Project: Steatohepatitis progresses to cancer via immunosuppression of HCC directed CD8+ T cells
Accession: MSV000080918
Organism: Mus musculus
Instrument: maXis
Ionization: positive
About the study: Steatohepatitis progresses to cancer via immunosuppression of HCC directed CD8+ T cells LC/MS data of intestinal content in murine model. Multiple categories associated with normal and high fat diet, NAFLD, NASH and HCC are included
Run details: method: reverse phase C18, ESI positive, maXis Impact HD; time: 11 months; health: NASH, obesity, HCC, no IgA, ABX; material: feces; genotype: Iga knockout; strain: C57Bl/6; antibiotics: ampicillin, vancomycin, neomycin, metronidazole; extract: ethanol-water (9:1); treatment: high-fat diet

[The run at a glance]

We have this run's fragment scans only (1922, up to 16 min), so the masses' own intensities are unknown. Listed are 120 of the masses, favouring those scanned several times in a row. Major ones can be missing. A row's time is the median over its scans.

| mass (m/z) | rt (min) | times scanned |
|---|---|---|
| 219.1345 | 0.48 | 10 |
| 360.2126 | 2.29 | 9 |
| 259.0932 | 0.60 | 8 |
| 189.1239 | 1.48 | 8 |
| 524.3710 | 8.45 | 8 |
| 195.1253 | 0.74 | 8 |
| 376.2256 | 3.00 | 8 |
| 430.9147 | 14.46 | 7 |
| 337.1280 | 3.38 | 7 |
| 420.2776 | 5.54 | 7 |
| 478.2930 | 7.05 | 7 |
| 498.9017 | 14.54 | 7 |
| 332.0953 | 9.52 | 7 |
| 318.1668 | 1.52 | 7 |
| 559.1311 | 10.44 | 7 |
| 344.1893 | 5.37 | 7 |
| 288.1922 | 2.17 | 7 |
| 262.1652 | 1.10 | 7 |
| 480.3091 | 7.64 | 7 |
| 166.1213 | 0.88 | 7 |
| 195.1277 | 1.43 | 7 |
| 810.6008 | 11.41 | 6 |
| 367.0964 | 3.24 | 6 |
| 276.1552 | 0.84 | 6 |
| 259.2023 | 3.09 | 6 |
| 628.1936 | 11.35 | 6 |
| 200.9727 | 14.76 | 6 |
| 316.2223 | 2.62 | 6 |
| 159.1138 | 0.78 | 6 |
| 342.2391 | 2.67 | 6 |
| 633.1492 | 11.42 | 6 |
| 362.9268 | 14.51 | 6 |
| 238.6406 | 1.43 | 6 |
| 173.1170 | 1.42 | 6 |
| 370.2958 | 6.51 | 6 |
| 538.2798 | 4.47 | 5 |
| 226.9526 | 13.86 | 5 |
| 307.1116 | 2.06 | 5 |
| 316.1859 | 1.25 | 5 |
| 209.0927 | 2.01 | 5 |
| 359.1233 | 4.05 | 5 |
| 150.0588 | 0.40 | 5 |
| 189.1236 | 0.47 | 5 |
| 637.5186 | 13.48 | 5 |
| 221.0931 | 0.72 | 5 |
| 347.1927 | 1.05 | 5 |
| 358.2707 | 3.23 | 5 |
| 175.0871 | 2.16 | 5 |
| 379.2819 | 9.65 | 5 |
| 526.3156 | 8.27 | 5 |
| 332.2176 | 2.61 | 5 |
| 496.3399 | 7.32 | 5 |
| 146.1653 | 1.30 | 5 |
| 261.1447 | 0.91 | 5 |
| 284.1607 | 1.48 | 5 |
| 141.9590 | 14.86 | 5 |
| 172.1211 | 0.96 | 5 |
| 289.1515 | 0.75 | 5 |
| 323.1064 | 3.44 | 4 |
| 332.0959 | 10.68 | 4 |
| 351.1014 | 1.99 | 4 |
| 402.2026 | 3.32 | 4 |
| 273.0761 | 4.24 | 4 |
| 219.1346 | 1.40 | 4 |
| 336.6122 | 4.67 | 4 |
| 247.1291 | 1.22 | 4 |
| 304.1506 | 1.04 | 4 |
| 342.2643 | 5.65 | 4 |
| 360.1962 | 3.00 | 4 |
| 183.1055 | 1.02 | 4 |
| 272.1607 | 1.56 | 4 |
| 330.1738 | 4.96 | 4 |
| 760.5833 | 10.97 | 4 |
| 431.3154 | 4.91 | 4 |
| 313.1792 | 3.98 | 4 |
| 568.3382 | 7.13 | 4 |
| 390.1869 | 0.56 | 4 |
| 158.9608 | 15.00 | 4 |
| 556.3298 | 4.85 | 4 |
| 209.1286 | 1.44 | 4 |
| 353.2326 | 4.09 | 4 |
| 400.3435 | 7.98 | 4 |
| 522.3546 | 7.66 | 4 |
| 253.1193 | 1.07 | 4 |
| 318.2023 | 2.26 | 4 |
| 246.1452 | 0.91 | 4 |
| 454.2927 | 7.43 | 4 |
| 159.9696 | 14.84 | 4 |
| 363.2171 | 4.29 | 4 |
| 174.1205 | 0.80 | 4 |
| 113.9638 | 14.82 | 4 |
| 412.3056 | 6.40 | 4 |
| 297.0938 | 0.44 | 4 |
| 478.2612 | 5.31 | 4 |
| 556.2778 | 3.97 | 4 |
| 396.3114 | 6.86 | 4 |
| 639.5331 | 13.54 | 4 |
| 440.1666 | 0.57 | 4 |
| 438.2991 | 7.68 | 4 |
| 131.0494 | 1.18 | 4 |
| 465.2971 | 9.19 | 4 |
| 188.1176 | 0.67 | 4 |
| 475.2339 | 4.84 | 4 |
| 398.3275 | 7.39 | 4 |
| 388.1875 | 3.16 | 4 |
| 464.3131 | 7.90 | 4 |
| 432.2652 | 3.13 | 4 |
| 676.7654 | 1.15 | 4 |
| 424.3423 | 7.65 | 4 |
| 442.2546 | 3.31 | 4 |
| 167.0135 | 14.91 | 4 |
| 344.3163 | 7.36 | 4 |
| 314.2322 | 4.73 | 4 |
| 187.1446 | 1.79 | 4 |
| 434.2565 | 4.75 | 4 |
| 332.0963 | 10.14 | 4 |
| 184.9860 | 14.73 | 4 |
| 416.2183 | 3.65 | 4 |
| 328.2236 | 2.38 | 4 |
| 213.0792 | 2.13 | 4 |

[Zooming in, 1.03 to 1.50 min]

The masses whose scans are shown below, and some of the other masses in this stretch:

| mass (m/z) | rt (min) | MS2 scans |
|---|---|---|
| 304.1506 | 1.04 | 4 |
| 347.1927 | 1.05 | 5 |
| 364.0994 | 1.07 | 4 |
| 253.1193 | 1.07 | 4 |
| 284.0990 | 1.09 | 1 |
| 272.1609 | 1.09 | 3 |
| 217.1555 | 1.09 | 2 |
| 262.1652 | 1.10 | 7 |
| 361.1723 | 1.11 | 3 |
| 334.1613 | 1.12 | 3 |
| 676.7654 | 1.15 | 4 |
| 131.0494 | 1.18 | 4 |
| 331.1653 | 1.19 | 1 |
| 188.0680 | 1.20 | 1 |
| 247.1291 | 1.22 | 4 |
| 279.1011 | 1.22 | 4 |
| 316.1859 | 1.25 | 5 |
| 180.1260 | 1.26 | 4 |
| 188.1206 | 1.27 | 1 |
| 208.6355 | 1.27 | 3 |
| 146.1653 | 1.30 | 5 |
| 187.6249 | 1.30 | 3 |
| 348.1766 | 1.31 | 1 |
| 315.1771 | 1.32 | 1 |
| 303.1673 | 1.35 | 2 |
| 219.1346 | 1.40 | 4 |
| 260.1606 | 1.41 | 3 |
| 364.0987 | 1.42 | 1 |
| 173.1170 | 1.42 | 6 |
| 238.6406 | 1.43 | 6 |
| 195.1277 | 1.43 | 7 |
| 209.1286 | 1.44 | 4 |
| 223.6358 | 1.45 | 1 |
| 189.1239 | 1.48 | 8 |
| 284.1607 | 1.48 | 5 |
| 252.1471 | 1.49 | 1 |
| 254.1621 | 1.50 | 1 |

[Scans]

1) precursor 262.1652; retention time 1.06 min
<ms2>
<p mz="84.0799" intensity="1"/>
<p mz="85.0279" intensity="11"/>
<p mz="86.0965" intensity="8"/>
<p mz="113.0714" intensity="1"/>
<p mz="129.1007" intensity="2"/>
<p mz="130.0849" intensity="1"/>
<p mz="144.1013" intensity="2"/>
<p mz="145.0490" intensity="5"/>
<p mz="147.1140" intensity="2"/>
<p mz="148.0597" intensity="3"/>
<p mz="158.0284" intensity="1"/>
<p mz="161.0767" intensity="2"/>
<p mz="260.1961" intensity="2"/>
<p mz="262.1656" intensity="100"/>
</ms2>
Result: [M+H]+ of CAR 5:0;O, C12H23NO5 (rule-based lipid annotation). Only the carbons, unsaturation and extra oxygens of the chain are known.
Peaks:
  84.0799 C5H10N+
  85.0279 C4H5O2+
  86.0965 C5H12N+
  130.0849 C6H12NO2+
  144.1013 C7H14NO2+
  145.0490 C6H9O4+
  148.0597 C5H10NO4+
  262.1656 C12H24NO5+ precursor

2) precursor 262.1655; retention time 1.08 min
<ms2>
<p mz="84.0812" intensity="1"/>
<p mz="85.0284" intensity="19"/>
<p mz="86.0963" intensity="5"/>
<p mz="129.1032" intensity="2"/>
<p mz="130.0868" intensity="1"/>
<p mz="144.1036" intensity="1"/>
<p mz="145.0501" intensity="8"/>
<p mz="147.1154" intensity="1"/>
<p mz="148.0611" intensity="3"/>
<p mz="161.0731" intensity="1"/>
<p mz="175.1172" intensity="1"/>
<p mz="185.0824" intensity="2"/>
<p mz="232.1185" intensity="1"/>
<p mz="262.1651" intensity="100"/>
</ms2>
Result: Level 3: CAR 5:0;O | C12H23NO5 | [M+H]+. Only the carbons, unsaturation and extra oxygens of the chain are known.
Peaks:
  84.0812 C5H10N+
  85.0284 C4H5O2+
  86.0963 C5H12N+
  130.0868 C6H12NO2+
  144.1036 C7H14NO2+
  145.0501 C6H9O4+
  147.1154 C11H15+
  148.0611 C5H10NO4+
  185.0824 C9H13O4+
  232.1185 C10H18NO5+
  262.1651 C12H24NO5+ precursor

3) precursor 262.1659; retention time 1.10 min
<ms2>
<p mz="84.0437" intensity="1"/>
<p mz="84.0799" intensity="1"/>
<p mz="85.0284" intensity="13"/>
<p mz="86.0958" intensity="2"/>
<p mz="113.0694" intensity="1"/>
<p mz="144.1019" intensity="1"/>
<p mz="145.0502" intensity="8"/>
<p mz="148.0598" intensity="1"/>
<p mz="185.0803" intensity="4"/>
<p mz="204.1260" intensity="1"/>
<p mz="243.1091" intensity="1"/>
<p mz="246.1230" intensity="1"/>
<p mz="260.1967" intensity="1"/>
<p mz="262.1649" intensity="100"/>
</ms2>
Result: Lipid: CAR 5:0;O (C12H23NO5, [M+H]+). The places of the oxygens and of any double bond are not determined.
Peaks:
  84.0437 C4H6NO+
  84.0799 C5H10N+
  85.0284 C4H5O2+
  86.0958 C5H12N+
  144.1019 C7H14NO2+
  145.0502 C6H9O4+
  148.0598 C5H10NO4+
  185.0803 C9H13O4+
  262.1649 C12H24NO5+ precursor

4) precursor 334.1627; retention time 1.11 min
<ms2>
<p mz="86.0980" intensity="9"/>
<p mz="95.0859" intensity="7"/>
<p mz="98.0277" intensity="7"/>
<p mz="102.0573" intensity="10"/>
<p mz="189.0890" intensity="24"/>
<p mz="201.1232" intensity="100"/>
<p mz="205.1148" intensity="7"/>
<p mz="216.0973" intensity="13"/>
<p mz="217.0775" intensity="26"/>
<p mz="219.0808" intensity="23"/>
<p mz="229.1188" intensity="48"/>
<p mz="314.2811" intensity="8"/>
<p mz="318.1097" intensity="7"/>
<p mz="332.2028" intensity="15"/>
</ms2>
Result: Tentative composition C13H24N3O7+. This scan alone may not settle the call. Confidence 0.75.
Candidates for C13H23N3O7 [M+H]+, with the chance of each:
  Val-Glu-Ser, CC(C)C(N)C(=O)NC(CCC(=O)O)C(=O)NC(CO)C(=O)O: 9%
  Ser-Glu-Val, CC(C)C(NC(=O)C(CCC(=O)O)NC(=O)C(N)CO)C(=O)O: 6%
  something else: 85%
Peaks:
  86.0980 C5H12N+
  95.0859 C7H11+
  201.1232 C9H17N2O3+
  216.0973 C8H14N3O4+
  229.1188 C10H17N2O4+

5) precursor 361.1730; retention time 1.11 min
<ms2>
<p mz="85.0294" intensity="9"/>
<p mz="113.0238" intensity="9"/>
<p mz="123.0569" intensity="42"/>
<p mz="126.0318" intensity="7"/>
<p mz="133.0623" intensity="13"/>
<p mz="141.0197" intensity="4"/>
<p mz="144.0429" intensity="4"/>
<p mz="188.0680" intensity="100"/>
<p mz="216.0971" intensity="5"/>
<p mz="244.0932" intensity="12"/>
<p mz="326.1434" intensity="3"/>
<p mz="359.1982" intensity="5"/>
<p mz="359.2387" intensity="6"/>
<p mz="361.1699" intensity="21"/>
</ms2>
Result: Tentative composition C14H25N4O7+. Confidence 0.68.
Peaks:
  85.0294 C4H5O2+
  113.0238 C5H5O3+
  123.0569 C6H7N2O+
  133.0623 C4H9N2O3+
  141.0197 C6H5O4+
  216.0971 C8H14N3O4+
  244.0932 C9H14N3O5+
  361.1699 C14H25N4O7+ precursor

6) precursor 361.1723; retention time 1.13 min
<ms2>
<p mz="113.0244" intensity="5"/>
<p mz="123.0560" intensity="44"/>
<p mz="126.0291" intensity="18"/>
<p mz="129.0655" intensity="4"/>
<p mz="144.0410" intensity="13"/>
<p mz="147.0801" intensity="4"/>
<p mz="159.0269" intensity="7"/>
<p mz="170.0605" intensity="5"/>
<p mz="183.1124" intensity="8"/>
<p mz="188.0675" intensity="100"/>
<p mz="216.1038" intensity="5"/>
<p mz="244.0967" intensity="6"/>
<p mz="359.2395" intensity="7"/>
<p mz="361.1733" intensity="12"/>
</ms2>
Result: Tentative composition C14H25N4O7+. Confidence 0.68.
Peaks:
  113.0244 C5H5O3+
  123.0560 C6H7N2O+
  126.0291 C4H4N3O2+
  129.0655 C5H9N2O2+
  144.0410 C4H6N3O3+
  147.0801 C10H11O+
  170.0605 C11H8NO+
  183.1124 C9H15N2O2+
  188.0675 C6H10N3O4+
  216.1038 C13H14NO2+
  361.1733 C14H25N4O7+ precursor

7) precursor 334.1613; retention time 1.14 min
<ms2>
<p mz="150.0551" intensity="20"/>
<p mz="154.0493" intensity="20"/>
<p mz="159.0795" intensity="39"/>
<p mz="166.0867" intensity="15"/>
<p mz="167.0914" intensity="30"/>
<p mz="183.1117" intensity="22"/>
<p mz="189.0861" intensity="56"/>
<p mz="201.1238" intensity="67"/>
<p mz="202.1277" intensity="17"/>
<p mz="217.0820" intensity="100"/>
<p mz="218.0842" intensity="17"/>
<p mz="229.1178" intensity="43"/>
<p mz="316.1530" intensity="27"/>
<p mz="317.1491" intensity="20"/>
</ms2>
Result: Ion C13H24N3O7+, likely [M+H]+ of C13H23N3O7; structure open. Confidence 0.73.
Candidates for C13H23N3O7 [M+H]+, with the chance of each:
  Asp-Ile-Ser, CCC(C)C(NC(=O)C(N)CC(=O)O)C(=O)NC(CO)C(=O)O: 9%
  CC(C)C(NC(=O)CCC(N)C(=O)NC(CO)C(=O)O)C(=O)O (in silico): 5%
  CC(C)C(NC(=O)C(N)CCC(=O)NC(CO)C(=O)O)C(=O)O (in silico): 4%
  Ser-Glu-Val, CC(C)C(NC(=O)C(CCC(=O)O)NC(=O)C(N)CO)C(=O)O: 4%
  something else: 78%
Peaks:
  150.0551 C8H8NO2+
  154.0493 C7H8NO3+
  159.0795 C11H11O+
  166.0867 C9H12NO2+
  167.0914 C6H15O5+
  183.1117 C9H15N2O2+
  189.0861 C7H13N2O4+
  201.1238 C9H17N2O3+
  217.0820 C8H13N2O5+
  229.1178 C10H17N2O4+
  316.1530 C13H22N3O6+

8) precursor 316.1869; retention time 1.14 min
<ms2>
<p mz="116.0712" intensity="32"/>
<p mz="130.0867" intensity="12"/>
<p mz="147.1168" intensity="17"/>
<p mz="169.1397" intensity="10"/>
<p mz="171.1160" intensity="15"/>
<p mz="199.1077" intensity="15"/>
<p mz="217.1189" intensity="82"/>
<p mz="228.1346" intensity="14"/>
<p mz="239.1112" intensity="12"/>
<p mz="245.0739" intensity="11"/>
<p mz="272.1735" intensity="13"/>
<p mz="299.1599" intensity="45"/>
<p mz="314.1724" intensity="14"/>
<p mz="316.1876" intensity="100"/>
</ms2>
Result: Tentative composition C14H26N3O5+. Confidence 0.77.
Peaks:
  116.0712 C5H10NO2+
  130.0867 C6H12NO2+
  147.1168 C11H15+
  171.1160 C13H15+
  199.1077 C9H15N2O3+
  217.1189 C9H17N2O4+
  228.1346 C10H18N3O3+
  299.1599 C14H23N2O5+
  316.1876 C14H26N3O5+ precursor

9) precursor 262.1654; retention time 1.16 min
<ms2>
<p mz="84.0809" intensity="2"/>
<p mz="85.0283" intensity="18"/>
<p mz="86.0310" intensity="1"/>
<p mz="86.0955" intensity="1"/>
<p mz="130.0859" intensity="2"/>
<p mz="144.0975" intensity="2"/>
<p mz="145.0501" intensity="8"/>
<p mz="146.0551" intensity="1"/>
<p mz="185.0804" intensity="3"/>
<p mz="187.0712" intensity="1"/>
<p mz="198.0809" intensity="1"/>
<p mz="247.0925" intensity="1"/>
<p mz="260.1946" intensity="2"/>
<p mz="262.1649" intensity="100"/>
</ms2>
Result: Ion C12H24NO5+, likely [M+H]+ of C12H23NO5; structure open. Confidence 0.83.
Peaks:
  84.0809 C5H10N+
  85.0283 C4H5O2+
  86.0955 C5H12N+
  130.0859 C6H12NO2+
  145.0501 C6H9O4+
  185.0804 C9H13O4+
  262.1649 C12H24NO5+ precursor

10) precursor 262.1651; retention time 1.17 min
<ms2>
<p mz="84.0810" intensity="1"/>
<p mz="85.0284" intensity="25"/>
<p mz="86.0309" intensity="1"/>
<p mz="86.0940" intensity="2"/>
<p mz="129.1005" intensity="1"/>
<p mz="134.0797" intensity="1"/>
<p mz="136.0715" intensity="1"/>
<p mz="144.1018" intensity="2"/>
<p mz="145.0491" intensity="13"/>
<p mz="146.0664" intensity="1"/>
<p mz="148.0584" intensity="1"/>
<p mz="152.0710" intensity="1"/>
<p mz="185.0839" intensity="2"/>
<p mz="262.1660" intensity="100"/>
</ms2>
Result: Lipid: CAR 5:0;O (C12H23NO5, [M+H]+).
Peaks:
  84.0810 C5H10N+
  85.0284 C4H5O2+
  134.0797 C5H12NO3+
  144.1018 C7H14NO2+
  145.0491 C6H9O4+
  262.1660 C12H24NO5+ precursor

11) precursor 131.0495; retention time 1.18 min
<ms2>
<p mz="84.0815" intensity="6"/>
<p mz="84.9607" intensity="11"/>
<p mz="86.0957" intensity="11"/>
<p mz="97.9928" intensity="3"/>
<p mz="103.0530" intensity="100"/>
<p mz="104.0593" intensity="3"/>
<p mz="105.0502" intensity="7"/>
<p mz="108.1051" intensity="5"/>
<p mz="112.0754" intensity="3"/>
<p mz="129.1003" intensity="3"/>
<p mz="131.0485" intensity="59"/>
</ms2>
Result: Low-mass fragments fit 84.0815 C5H10N+.

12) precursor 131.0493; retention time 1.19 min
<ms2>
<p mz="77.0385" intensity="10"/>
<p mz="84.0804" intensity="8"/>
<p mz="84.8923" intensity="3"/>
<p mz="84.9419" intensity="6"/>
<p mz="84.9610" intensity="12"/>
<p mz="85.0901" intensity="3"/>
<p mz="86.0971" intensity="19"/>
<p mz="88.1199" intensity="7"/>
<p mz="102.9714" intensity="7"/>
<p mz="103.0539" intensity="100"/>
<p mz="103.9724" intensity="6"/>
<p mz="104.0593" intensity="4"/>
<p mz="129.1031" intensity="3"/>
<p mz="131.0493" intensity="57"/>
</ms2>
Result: Mass differences fit CO to 103.0539. Low-mass fragments fit 84.0804 C5H10N+.

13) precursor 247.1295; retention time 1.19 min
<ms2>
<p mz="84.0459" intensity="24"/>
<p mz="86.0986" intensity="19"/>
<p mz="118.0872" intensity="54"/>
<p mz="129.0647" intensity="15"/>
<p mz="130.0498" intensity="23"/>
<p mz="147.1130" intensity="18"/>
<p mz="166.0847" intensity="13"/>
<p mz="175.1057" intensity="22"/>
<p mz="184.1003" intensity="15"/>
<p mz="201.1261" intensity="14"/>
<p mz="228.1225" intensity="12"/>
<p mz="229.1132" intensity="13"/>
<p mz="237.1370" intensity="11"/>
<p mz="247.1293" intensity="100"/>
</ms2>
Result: Ion C10H19N2O5+, likely [M+H]+ of C10H18N2O5; structure open. Confidence 0.78.
Peaks:
  84.0459 C4H6NO+
  118.0872 C5H12NO2+
  129.0647 C5H9N2O2+
  130.0498 C5H8NO3+
  147.1130 C6H15N2O2+
  166.0847 C9H12NO2+
  247.1293 C10H19N2O5+ precursor

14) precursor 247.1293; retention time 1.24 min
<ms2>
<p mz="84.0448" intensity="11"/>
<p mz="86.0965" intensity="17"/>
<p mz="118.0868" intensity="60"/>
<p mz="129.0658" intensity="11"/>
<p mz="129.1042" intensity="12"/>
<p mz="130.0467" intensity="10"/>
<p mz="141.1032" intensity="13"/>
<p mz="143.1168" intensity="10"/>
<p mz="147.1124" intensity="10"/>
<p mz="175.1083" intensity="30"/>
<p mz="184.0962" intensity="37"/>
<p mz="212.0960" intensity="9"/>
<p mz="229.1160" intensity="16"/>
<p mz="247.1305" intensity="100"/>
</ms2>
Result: Ion C10H19N2O5+, likely [M+H]+ of C10H18N2O5; structure open. Confidence 0.97. Class: Carboxylic acids and derivatives.
Candidates for C10H18N2O5 [M+H]+, with the chance of each:
  gamma-glutamylvaline, CC(C)C(NC(=O)CCC(N)C(=O)O)C(=O)O: 21%
  2-amino-5-[[(1S)-1-carboxybutyl]amino]-5-oxopentanoic acid, CCCC(NC(=O)CCC(N)C(=O)O)C(=O)O: 9%
  H-glu-val-oh, CC(C)C(NC(=O)C(N)CCC(=O)O)C(=O)O: 4%
  something else: 66%
Peaks:
  84.0448 C4H6NO+
  86.0965 C5H12N+
  118.0868 C5H12NO2+
  129.0658 C5H9N2O2+
  141.1032 C7H13N2O+
  143.1168 C7H15N2O+
  147.1124 C6H15N2O2+
  175.1083 C7H15N2O3+
  184.0962 C9H14NO3+
  229.1160 C10H17N2O4+
  247.1305 C10H19N2O5+ precursor

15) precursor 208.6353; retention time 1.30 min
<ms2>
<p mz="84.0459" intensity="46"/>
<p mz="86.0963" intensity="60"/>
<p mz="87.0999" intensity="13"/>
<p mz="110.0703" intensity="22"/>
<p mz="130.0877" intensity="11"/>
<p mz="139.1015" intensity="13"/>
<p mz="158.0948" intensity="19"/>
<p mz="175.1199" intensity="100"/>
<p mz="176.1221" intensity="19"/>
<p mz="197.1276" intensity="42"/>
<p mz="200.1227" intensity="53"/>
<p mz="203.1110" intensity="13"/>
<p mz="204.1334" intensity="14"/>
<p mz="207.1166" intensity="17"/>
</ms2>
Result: Unknown.

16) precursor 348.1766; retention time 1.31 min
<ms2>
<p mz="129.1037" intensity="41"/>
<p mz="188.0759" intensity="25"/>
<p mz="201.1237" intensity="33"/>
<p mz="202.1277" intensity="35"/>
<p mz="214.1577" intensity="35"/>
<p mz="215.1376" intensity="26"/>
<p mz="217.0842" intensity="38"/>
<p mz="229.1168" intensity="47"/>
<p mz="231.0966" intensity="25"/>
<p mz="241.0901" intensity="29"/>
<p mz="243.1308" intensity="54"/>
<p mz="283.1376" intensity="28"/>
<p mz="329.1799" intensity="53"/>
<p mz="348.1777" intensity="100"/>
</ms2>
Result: Tentative composition C14H26N3O7+. This spectrum alone may not be enough to confirm it. Confidence 0.61.
Candidates for C14H25N3O7 [M+H]+, with the chance of each:
  Thr-Glu-Val, CC(C)C(NC(=O)C(CCC(=O)O)NC(=O)C(N)C(C)O)C(=O)O: 21%
  something else: 79%
Peaks:
  129.1037 C6H13N2O+
  201.1237 C9H17N2O3+
  215.1376 C10H19N2O3+
  229.1168 C10H17N2O4+
  231.0966 C9H15N2O5+
  348.1777 C14H26N3O7+ precursor

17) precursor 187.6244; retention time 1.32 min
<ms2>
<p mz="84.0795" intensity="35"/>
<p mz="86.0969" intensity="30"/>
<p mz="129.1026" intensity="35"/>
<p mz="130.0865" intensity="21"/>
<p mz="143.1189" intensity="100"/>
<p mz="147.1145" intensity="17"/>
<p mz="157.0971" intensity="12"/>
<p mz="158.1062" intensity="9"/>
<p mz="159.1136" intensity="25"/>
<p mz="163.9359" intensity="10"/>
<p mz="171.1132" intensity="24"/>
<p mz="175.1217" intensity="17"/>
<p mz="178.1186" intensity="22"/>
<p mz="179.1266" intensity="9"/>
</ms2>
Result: Unknown.

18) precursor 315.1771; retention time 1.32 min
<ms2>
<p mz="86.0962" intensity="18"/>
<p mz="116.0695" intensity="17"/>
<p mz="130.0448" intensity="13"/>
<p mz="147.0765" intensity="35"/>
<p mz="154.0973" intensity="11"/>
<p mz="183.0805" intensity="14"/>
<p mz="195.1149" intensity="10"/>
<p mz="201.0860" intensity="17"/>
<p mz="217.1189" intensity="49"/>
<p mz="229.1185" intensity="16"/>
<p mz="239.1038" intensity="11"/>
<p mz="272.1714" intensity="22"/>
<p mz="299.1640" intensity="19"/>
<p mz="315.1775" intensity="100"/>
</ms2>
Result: Mass differences fit HNCO to 272.1714. Low-mass fragments fit 116.0695 C5H10NO2+, 86.0962 C5H12N+.

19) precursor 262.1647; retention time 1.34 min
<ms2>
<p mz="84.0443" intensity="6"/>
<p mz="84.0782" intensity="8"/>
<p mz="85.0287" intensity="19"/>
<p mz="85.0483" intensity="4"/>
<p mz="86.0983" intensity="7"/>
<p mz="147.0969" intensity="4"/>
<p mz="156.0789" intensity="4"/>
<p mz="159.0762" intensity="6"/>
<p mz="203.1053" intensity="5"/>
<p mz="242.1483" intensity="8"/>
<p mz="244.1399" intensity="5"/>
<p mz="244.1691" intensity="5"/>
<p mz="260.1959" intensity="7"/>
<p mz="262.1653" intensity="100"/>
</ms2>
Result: Low-mass fragments fit 85.0287 C4H5O2+.

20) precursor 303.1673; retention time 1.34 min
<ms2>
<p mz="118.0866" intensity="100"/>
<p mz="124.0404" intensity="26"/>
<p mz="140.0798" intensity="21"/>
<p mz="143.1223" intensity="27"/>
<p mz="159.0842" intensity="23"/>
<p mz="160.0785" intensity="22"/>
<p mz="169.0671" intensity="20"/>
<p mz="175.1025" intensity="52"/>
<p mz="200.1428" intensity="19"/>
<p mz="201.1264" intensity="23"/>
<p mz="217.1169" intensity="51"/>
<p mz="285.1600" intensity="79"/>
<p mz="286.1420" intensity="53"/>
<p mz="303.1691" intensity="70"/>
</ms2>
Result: Mass differences fit NH3 to 286.1420. Low-mass fragments fit 118.0866 C5H12NO2+.

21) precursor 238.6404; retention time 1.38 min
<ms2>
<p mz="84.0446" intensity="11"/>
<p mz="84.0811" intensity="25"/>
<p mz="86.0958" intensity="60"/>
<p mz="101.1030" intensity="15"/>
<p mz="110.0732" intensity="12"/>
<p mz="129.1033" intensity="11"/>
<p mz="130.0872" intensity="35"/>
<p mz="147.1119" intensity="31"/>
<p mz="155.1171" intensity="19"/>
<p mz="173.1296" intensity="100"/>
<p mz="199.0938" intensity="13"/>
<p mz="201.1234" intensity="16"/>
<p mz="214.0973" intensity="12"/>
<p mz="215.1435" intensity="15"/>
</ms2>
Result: Unknown.

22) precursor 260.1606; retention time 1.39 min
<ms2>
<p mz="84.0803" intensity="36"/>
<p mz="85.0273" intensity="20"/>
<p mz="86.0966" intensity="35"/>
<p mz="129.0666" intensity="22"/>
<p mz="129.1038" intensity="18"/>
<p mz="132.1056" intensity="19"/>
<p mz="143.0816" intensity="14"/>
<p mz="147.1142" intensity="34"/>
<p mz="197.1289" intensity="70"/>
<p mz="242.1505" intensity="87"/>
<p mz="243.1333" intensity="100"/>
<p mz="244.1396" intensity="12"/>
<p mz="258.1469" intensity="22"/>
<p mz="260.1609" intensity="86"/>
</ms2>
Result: Ion C11H22N3O4+, likely [M+H]+ of C11H21N3O4; structure open. Confidence 0.95.
Peaks:
  84.0803 C5H10N+
  85.0273 C4H5O2+
  86.0966 C5H12N+
  129.0666 C5H9N2O2+
  129.1038 C6H13N2O+
  143.0816 C6H11N2O2+
  147.1142 C6H15N2O2+
  197.1289 C10H17N2O2+
  242.1505 C11H20N3O3+
  243.1333 C11H19N2O4+
  260.1609 C11H22N3O4+ precursor

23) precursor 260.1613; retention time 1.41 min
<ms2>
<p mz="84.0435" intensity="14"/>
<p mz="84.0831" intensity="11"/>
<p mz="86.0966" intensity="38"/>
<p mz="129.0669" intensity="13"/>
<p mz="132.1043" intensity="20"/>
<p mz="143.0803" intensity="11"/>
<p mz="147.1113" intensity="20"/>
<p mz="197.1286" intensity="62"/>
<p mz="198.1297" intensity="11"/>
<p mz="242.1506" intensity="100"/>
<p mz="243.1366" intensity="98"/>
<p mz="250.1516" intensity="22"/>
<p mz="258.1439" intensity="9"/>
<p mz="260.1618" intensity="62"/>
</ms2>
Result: Ion C11H22N3O4+, likely [M+H]+ of C11H21N3O4; structure open. Confidence 0.96. Class: Carboxylic acids and derivatives.
Peaks:
  84.0435 C4H6NO+
  86.0966 C5H12N+
  129.0669 C5H9N2O2+
  143.0803 C6H11N2O2+
  147.1113 C6H15N2O2+
  197.1286 C10H17N2O2+
  242.1506 C11H20N3O3+
  260.1618 C11H22N3O4+ precursor

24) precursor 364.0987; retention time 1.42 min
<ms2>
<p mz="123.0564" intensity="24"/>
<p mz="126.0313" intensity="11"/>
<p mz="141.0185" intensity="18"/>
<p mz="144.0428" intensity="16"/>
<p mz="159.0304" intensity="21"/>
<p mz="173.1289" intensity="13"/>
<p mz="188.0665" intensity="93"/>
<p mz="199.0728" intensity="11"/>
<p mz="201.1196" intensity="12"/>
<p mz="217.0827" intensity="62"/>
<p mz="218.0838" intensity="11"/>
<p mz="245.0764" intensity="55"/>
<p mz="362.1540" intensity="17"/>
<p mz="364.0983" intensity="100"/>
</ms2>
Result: Tentative composition C12H18N3O10+. This scan alone may not settle the call. Confidence 0.73.
Candidates for C12H17N3O10 [M+H]+, with the chance of each:
  O=C(O)C1OC(OCCn2c([N+](=O)[O-])cnc2CO)C(O)C(O)C1O: 24%
  O=C(O)C1OC(OCc2ncc([N+](=O)[O-])n2CCO)C(O)C(O)C1O (in silico): 4%
  something else: 72%
Peaks:
  123.0564 C6H7N2O+
  141.0185 C6H5O4+
  144.0428 C9H6NO+
  159.0304 C6H7O5+
  188.0665 C6H10N3O4+
  199.0728 C8H11N2O4+
  217.0827 C8H13N2O5+
  245.0764 C9H13N2O6+
  364.0983 C12H18N3O10+ precursor

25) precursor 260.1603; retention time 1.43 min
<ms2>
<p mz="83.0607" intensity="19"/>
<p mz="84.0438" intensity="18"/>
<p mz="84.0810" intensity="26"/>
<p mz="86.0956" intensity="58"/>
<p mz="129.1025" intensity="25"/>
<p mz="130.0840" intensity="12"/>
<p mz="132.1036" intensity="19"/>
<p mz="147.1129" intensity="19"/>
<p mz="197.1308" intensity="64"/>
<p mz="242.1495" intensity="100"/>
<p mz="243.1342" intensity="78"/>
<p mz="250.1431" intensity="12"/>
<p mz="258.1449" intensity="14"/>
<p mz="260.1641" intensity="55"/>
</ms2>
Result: Mass differences fit NH3 to 243.1342, H2O to 242.1495. Low-mass fragments fit 132.1036 C6H14NO2+, 86.0956 C5H12N+, 84.0810 C5H10N+, 83.0607 C4H7N2+.

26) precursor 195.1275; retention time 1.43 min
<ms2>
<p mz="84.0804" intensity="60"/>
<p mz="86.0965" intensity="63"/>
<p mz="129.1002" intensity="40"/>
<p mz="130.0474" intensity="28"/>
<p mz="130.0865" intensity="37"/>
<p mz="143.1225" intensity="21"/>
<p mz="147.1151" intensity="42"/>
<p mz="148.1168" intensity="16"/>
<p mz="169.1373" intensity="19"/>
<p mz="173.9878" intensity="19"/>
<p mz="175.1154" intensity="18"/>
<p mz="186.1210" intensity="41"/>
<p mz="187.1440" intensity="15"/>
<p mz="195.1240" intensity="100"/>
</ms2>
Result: Low-mass fragments fit 86.0965 C5H12N+.

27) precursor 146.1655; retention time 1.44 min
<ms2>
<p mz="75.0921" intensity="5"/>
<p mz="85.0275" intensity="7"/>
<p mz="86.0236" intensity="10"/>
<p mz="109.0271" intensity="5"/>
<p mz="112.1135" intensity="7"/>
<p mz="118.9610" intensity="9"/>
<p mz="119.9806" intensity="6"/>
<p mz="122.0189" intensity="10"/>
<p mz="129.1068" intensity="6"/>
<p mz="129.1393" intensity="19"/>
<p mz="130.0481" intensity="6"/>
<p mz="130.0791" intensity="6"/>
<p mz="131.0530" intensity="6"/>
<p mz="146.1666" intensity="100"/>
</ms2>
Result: Ion C7H20N3+, likely [M+H]+ of C7H19N3; structure open.

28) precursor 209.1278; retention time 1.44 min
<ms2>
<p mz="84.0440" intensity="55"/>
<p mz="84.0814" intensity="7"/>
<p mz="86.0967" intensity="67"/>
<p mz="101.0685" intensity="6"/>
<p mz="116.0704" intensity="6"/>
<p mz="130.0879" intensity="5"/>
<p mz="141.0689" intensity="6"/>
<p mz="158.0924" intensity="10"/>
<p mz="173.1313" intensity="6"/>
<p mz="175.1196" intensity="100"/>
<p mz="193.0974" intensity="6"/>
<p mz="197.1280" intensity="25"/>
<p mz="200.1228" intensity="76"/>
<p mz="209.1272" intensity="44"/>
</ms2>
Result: Tentative composition C11H17N2O2+. This spectrum alone may not be enough to confirm it.

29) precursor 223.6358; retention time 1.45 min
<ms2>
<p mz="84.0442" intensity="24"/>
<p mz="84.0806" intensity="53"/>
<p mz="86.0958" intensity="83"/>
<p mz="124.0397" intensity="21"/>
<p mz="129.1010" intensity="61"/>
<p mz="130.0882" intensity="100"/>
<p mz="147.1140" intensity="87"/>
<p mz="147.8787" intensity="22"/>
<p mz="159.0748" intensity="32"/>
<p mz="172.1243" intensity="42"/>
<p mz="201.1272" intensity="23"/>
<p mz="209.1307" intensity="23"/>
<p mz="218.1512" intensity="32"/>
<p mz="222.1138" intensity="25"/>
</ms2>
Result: No annotation.

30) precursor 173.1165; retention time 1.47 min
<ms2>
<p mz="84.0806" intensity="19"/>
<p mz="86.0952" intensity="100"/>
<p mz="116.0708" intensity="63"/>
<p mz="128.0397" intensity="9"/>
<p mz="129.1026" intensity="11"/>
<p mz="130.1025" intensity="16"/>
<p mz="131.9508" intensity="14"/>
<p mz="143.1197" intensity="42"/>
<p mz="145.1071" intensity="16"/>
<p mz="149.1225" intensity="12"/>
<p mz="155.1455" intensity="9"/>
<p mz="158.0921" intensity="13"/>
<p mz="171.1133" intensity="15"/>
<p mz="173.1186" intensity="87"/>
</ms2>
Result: Low-mass fragments fit 116.0708 C5H10NO2+.

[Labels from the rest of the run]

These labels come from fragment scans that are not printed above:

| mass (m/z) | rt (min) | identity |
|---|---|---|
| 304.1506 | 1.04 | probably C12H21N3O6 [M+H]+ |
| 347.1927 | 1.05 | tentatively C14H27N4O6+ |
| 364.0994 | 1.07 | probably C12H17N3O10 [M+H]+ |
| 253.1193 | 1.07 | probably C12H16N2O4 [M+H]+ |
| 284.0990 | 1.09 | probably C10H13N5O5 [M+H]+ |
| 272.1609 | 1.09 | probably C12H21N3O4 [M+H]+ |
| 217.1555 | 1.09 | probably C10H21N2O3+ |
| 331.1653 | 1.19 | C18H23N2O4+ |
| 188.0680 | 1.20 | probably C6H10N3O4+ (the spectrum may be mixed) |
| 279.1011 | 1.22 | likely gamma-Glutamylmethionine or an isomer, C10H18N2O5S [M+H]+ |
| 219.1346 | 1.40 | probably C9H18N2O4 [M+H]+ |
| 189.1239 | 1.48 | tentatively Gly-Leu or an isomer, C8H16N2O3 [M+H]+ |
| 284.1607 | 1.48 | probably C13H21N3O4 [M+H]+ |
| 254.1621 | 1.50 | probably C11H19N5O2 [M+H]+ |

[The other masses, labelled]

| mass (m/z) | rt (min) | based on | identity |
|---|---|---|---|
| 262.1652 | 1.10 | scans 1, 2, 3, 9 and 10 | CAR 5:0;O, C12H23NO5 [M+H]+ |
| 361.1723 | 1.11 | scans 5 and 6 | tentatively C14H25N4O7+ |
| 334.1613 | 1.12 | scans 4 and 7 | probably C13H23N3O7 [M+H]+ |
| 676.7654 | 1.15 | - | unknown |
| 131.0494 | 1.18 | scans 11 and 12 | unknown |
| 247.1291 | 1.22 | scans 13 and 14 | probably C10H18N2O5 [M+H]+ |
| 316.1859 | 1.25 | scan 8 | tentatively C14H26N3O5+ |
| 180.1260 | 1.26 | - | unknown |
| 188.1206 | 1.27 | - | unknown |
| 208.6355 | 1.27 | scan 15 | unknown |
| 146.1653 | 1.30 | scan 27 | probably C7H19N3 [M+H]+ |
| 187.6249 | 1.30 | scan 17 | unknown |
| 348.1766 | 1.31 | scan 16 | tentatively C14H26N3O7+ |
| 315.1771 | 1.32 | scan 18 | unknown |
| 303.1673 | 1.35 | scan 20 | unknown |
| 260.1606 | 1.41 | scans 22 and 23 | probably C11H21N3O4 [M+H]+ |
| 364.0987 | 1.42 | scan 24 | tentatively C12H18N3O10+ |
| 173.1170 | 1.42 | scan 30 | unknown |
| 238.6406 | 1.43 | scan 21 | unknown |
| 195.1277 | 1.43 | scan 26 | unknown |
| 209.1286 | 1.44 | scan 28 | tentatively C11H17N2O2+ |
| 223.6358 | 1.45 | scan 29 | unknown |
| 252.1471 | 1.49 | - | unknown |